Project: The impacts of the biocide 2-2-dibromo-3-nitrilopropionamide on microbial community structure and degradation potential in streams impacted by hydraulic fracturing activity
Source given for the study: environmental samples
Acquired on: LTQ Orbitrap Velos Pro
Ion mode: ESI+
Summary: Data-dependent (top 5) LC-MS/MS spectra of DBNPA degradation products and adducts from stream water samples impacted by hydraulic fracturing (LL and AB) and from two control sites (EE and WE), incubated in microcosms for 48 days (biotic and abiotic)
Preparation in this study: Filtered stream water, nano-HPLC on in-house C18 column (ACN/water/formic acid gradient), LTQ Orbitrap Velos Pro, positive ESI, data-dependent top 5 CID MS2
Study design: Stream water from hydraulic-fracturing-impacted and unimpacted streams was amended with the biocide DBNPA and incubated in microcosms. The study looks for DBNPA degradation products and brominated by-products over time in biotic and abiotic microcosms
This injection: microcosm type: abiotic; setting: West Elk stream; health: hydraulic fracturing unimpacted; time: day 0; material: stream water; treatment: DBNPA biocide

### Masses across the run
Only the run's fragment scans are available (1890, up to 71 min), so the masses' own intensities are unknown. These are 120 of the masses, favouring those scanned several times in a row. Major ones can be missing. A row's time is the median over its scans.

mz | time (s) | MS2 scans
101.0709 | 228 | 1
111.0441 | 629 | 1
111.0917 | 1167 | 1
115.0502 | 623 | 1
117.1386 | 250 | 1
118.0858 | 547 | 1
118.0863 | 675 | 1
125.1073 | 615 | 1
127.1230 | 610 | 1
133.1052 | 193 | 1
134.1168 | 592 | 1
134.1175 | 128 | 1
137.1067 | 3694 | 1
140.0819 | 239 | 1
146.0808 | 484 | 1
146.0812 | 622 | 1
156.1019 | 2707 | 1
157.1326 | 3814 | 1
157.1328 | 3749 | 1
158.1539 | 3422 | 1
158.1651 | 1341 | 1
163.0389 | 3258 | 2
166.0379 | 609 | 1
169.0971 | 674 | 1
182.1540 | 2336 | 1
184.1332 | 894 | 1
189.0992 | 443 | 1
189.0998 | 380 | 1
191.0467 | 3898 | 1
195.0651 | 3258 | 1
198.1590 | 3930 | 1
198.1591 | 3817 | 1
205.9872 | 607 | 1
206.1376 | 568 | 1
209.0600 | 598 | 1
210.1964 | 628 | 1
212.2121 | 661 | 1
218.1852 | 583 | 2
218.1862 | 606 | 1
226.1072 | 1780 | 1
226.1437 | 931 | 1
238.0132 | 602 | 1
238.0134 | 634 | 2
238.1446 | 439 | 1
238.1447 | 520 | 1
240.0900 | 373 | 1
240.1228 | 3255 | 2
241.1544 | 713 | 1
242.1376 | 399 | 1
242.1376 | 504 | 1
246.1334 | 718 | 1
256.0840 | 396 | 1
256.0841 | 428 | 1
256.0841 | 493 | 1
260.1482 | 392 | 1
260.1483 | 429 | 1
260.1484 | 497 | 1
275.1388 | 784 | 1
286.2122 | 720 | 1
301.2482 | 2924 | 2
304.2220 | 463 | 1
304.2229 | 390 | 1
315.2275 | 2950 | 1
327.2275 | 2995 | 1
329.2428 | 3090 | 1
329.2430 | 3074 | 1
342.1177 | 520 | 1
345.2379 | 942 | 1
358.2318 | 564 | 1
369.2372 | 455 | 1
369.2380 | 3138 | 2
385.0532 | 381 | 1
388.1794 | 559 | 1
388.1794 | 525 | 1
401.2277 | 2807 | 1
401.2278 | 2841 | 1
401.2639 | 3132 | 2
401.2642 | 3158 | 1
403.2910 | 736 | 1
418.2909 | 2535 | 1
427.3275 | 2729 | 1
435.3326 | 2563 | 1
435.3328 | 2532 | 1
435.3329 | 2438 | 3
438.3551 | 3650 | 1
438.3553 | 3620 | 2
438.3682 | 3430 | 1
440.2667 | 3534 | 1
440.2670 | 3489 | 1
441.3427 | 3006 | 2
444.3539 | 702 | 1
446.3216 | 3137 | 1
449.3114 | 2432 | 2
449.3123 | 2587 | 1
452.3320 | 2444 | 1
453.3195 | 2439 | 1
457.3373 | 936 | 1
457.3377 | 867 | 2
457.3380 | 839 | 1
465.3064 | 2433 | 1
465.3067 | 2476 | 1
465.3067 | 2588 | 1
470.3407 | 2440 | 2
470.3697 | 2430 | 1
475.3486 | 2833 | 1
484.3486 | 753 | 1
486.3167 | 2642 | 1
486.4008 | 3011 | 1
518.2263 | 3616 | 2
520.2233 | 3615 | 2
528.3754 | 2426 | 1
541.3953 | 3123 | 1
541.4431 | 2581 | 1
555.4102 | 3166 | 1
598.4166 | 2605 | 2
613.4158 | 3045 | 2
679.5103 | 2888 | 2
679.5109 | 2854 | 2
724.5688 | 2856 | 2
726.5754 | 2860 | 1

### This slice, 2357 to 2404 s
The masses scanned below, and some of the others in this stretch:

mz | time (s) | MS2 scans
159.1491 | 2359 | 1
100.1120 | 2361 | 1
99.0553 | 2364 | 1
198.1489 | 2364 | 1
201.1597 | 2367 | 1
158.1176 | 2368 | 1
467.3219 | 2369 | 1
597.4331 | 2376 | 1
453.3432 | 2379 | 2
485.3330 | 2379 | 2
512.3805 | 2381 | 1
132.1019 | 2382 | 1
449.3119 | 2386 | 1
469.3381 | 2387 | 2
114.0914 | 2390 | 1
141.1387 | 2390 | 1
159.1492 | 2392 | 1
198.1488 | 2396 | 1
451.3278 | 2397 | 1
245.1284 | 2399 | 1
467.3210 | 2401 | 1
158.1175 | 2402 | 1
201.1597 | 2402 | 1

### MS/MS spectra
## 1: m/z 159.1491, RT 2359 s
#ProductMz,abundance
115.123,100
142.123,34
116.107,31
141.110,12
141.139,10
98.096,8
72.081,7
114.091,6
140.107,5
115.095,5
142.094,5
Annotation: Likely formula C8H18N2O ([M+H]+, ion C8H19N2O+).
Assigned peaks: 142.123 C8H16NO+ | 141.139 C8H17N2+ | 116.107 C6H14NO+ | 115.123 C6H15N2+ | 114.091 C6H12NO+ | 98.096 C6H12N+ | 72.081 C4H10N+

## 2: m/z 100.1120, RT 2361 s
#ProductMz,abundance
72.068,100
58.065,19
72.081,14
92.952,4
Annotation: Tentative composition C6H14N+. This spectrum alone may not be enough to confirm it. Some main peaks are unassigned, so the spectrum may be mixed.

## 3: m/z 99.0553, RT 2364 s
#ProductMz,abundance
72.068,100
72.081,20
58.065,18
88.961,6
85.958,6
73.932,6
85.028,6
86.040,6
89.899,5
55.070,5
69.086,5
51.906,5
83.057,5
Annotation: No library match. Formula: undetermined.

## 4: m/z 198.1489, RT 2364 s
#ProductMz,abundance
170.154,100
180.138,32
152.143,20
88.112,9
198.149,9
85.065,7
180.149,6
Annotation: Ion formula C11H20NO2+; adduct and structure open.
Assigned peaks: 198.149 C11H20NO2+ (precursor) | 180.138 C11H18NO+ | 170.154 C10H20NO+ | 152.143 C10H18N+ | 88.112 C5H14N+ | 85.065 C5H9O+

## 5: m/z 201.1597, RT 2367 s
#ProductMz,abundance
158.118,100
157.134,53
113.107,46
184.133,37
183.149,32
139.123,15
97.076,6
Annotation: Likely formula C10H20N2O2 ([M+H]+, ion C10H21N2O2+).
Assigned peaks: 184.133 C10H18NO2+ | 183.149 C10H19N2O+ | 158.118 C8H16NO2+ | 157.134 C8H17N2O+ | 139.123 C8H15N2+ | 113.107 C6H13N2+ | 97.076 C5H9N2+

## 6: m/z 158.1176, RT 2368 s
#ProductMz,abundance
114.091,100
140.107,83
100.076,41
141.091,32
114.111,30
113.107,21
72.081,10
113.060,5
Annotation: Ion formula C8H16NO2+; adduct and structure open.
Assigned peaks: 141.091 C8H13O2+ | 140.107 C8H14NO+ | 114.091 C6H12NO+ | 113.060 C6H9O2+ | 100.076 C5H10NO+ | 72.081 C4H10N+

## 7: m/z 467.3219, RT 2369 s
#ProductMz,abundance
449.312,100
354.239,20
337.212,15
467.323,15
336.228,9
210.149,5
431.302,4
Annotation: Ion formula C24H43N4O5+; adduct and structure open.
Assigned peaks: 467.323 C24H43N4O5+ (precursor) | 449.312 C24H41N4O4+ | 431.302 C24H39N4O3+ | 354.239 C18H32N3O4+ | 337.212 C18H29N2O4+ | 336.228 C18H30N3O3+ | 210.149 C12H20NO2+

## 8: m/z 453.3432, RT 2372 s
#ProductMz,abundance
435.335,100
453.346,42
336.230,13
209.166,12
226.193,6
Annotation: [M+H]+ of C24H44N4O4; best candidate, uncertain: O=C1CCCCC(=O)NCCCCCCNC(=O)CCCCC(=O)NCCCCCCN1. Class: Lactams.
Candidates for C24H44N4O4 [M+H]+, with the chance of each: O=C1CCCCC(=O)NCCCCCCNC(=O)CCCCC(=O)NCCCCCCN1 64% | O=C1CCCCCNC(=O)CCCCCNC(=O)CCCCCNC(=O)CCCCCN1 8% | not listed 28%
Assigned peaks: 453.346 C24H45N4O4+ (precursor) | 435.335 C24H43N4O3+ | 209.166 C12H21N2O+

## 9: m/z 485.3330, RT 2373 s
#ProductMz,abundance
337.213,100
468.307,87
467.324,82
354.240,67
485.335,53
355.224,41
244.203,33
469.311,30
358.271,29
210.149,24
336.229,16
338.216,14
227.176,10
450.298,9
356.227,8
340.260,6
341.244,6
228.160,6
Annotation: Likely formula C24H44N4O6 ([M+H]+, ion C24H45N4O6+).
Assigned peaks: 485.335 C24H45N4O6+ (precursor) | 468.307 C24H42N3O6+ | 467.324 C24H43N4O5+ | 450.298 C24H40N3O5+ | 358.271 C18H36N3O4+ | 355.224 C18H31N2O5+ | 354.240 C18H32N3O4+ | 341.244 C18H33N2O4+ | 340.260 C18H34N3O3+ | 337.213 C18H29N2O4+ | 336.229 C18H30N3O3+ | 244.203 C12H26N3O2+ | 228.160 C12H22NO3+ | 227.176 C12H23N2O2+ | 210.149 C12H20NO2+

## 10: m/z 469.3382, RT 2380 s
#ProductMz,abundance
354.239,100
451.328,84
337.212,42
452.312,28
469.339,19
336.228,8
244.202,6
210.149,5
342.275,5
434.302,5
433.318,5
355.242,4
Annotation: Likely formula C24H44N4O5 ([M+H]+, ion C24H45N4O5+).
Assigned peaks: 469.339 C24H45N4O5+ (precursor) | 452.312 C24H42N3O5+ | 451.328 C24H43N4O4+ | 434.302 C24H40N3O4+ | 433.318 C24H41N4O3+ | 354.239 C18H32N3O4+ | 342.275 C18H36N3O3+ | 337.212 C18H29N2O4+ | 336.228 C18H30N3O3+ | 244.202 C12H26N3O2+ | 210.149 C12H20NO2+

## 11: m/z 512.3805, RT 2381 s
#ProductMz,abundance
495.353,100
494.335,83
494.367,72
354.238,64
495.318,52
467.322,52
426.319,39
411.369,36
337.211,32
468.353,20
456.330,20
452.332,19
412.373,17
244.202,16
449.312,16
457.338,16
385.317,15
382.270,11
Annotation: Likely formula C26H49N5O5 ([M+H]+, ion C26H50N5O5+).
Assigned peaks: 495.353 C26H47N4O5+ | 468.353 C24H46N5O4+ | 467.322 C24H43N4O5+ | 457.338 C23H45N4O5+ | 456.330 C23H44N4O5+• | 449.312 C24H41N4O4+ | 426.319 C24H44NO5+ | 411.369 C23H47N4O2+ | 385.317 C20H41N4O3+ | 382.270 C20H36N3O4+ | 354.238 C18H32N3O4+ | 337.211 C18H29N2O4+ | 244.202 C12H26N3O2+

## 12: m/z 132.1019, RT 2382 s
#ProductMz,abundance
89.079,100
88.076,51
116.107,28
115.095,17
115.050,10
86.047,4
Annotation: Likely formula C6H13NO2 ([M+H]+, ion C6H14NO2+). Some main peaks are unassigned, so the spectrum may be mixed.

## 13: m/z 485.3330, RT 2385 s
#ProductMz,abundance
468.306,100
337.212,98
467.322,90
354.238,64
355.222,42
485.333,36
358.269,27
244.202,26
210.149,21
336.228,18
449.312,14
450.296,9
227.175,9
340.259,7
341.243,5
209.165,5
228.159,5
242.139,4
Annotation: Likely formula C24H44N4O6 ([M+H]+, ion C24H45N4O6+).
Assigned peaks: 485.333 C24H45N4O6+ (precursor) | 468.306 C24H42N3O6+ | 467.322 C24H43N4O5+ | 450.296 C24H40N3O5+ | 449.312 C24H41N4O4+ | 358.269 C18H36N3O4+ | 355.222 C18H31N2O5+ | 354.238 C18H32N3O4+ | 341.243 C18H33N2O4+ | 340.259 C18H34N3O3+ | 337.212 C18H29N2O4+ | 336.228 C18H30N3O3+ | 244.202 C12H26N3O2+ | 242.139 C12H20NO4+ | 228.159 C12H22NO3+ | 227.175 C12H23N2O2+ | 210.149 C12H20NO2+ | 209.165 C12H21N2O+

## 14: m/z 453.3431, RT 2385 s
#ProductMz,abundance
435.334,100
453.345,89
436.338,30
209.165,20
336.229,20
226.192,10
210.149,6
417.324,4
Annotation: [M+H]+ of C24H44N4O4; best candidate, uncertain: O=C1CCCCC(=O)NCCCCCCNC(=O)CCCCC(=O)NCCCCCCN1. Class: Lactams.
Candidates for C24H44N4O4 [M+H]+, with the chance of each: O=C1CCCCC(=O)NCCCCCCNC(=O)CCCCC(=O)NCCCCCCN1 65% | O=C1CCCCCNC(=O)CCCCCNC(=O)CCCCCNC(=O)CCCCCN1 8% | not listed 27%
Assigned peaks: 453.345 C24H45N4O4+ (precursor) | 435.334 C24H43N4O3+ | 417.324 C24H41N4O2+ | 336.229 C18H30N3O3+ | 226.192 C12H24N3O+ | 210.149 C12H20NO2+ | 209.165 C12H21N2O+

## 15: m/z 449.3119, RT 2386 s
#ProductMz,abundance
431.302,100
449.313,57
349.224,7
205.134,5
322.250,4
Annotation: Ion formula C24H41N4O4+; adduct and structure open.
Assigned peaks: 449.313 C24H41N4O4+ (precursor) | 431.302 C24H39N4O3+ | 349.224 C18H29N4O3+ | 322.250 C18H32N3O2+ | 205.134 C12H17N2O+

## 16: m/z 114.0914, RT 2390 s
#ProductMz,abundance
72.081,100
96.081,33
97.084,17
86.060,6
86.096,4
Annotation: Ion formula C6H12NO+; adduct and structure open.
Assigned peaks: 96.081 C6H10N+ | 86.096 C5H12N+ | 86.060 C4H8NO+ | 72.081 C4H10N+

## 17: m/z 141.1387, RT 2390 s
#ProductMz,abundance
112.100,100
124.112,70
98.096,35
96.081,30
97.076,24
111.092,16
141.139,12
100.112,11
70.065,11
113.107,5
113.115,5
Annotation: Likely formula C8H16N2 ([M+H]+, ion C8H17N2+).
Assigned peaks: 141.139 C8H17N2+ (precursor) | 124.112 C8H14N+ | 113.107 C6H13N2+ | 111.092 C6H11N2+ | 100.112 C6H14N+ | 98.096 C6H12N+ | 97.076 C5H9N2+ | 96.081 C6H10N+ | 70.065 C4H8N+

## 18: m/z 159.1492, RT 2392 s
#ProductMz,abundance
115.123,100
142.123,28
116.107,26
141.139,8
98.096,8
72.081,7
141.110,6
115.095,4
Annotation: Likely formula C8H18N2O ([M+H]+, ion C8H19N2O+).
Assigned peaks: 142.123 C8H16NO+ | 141.139 C8H17N2+ | 116.107 C6H14NO+ | 115.123 C6H15N2+ | 98.096 C6H12N+ | 72.081 C4H10N+

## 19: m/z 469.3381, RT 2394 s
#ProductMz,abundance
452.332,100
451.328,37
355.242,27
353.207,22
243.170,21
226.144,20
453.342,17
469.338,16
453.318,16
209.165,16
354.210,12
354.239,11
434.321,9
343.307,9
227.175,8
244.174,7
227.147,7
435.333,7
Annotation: Likely formula C24H44N4O5 ([M+H]+, ion C24H45N4O5+).

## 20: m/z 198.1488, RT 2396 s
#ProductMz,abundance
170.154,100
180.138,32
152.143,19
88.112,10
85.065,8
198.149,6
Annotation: Ion formula C11H20NO2+; adduct and structure open.
Assigned peaks: 198.149 C11H20NO2+ (precursor) | 180.138 C11H18NO+ | 170.154 C10H20NO+ | 152.143 C10H18N+ | 88.112 C5H14N+ | 85.065 C5H9O+

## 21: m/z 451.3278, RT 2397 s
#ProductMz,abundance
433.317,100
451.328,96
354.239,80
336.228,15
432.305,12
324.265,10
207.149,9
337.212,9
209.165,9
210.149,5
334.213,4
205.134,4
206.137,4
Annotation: Tentative composition C24H43N4O4+.
Candidates for C24H42N4O4 [M+H]+, with the chance of each: O=C1CCCCC(=O)NCCCCCCNC(=O)CCCCC(=O)NCCCCC=CN1 (in silico) 12% | not listed 88%
Assigned peaks: 451.328 C24H43N4O4+ (precursor) | 433.317 C24H41N4O3+ | 354.239 C18H32N3O4+ | 337.212 C18H29N2O4+ | 336.228 C18H30N3O3+ | 334.213 C18H28N3O3+ | 324.265 C18H34N3O2+ | 210.149 C12H20NO2+ | 209.165 C12H21N2O+ | 207.149 C12H19N2O+ | 205.134 C12H17N2O+

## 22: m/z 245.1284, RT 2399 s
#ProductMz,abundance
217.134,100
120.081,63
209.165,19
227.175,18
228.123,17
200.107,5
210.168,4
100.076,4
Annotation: cyclo(L-Phe-D-Pro), O=C1NC(Cc2ccccc2)C(=O)N2CCCC12 or a close isomer (C14H16N2O2, [M+H]+).
Assigned peaks: 217.134 C13H17N2O+ | 200.107 C13H14NO+ | 120.081 C8H10N+ | 100.076 C5H10NO+

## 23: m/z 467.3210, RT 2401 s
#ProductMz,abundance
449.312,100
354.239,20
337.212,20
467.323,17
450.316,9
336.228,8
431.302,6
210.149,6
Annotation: Ion formula C24H43N4O5+; adduct and structure open.
Assigned peaks: 467.323 C24H43N4O5+ (precursor) | 449.312 C24H41N4O4+ | 431.302 C24H39N4O3+ | 354.239 C18H32N3O4+ | 337.212 C18H29N2O4+ | 336.228 C18H30N3O3+ | 210.149 C12H20NO2+

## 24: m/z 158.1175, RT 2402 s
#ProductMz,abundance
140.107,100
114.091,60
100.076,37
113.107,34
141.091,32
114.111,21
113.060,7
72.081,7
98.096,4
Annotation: Ion formula C8H16NO2+; adduct and structure open.
Assigned peaks: 141.091 C8H13O2+ | 140.107 C8H14NO+ | 114.091 C6H12NO+ | 113.060 C6H9O2+ | 100.076 C5H10NO+ | 98.096 C6H12N+ | 72.081 C4H10N+

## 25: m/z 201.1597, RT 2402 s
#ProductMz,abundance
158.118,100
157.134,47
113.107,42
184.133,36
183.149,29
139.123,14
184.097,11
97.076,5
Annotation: Likely formula C10H20N2O2 ([M+H]+, ion C10H21N2O2+).
Assigned peaks: 184.133 C10H18NO2+ | 183.149 C10H19N2O+ | 158.118 C8H16NO2+ | 157.134 C8H17N2O+ | 139.123 C8H15N2+ | 113.107 C6H13N2+ | 97.076 C5H9N2+

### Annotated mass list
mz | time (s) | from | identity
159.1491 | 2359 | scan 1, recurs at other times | probably C8H18N2O [M+H]+ (perhaps background, or a peak's tail)
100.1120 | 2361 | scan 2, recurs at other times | tentatively C6H14N+ (the spectrum may be mixed) (perhaps background, or a peak's tail)
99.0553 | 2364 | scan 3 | not assigned
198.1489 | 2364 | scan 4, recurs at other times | C11H20NO2+ (perhaps background, or a peak's tail)
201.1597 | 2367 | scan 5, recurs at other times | probably C10H20N2O2 [M+H]+ (perhaps background, or a peak's tail)
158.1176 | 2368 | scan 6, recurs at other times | C8H16NO2+ (perhaps background, or a peak's tail)
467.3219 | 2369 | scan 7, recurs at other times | C24H43N4O5+ (perhaps background, or a peak's tail)
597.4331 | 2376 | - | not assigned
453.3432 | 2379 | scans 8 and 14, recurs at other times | tentatively O=C1CCCCC(=O)NCCCCCCNC(=O)CCCCC(=O)NCCCCCCN1, C24H44N4O4 [M+H]+, usually a lab contaminant (perhaps background, or a peak's tail)
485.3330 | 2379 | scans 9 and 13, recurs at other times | probably C24H44N4O6 [M+H]+ (perhaps background, or a peak's tail)
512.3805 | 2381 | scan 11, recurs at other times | probably C26H49N5O5 [M+H]+ (perhaps background, or a peak's tail)
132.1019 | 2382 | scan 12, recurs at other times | probably C6H13NO2 [M+H]+ (the spectrum may be mixed) (perhaps background, or a peak's tail)
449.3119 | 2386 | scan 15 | C24H41N4O4+
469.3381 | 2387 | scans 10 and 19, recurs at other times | probably C24H44N4O5 [M+H]+ (perhaps background, or a peak's tail)
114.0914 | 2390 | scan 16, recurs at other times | C6H12NO+ (perhaps background, or a peak's tail)
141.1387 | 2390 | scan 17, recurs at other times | probably C8H16N2 [M+H]+ (perhaps background, or a peak's tail)
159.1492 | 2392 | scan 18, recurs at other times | probably C8H18N2O [M+H]+ (perhaps background, or a peak's tail)
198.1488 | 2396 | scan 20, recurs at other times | C11H20NO2+ (perhaps background, or a peak's tail)
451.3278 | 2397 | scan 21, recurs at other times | tentatively C24H43N4O4+ (perhaps background, or a peak's tail)
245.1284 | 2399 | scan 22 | cyclo(L-Phe-D-Pro) or an isomer, C14H16N2O2 [M+H]+
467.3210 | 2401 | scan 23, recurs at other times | C24H43N4O5+ (perhaps background, or a peak's tail)
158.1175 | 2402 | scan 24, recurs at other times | C8H16NO2+ (perhaps background, or a peak's tail)
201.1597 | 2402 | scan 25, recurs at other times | probably C10H20N2O2 [M+H]+ (perhaps background, or a peak's tail)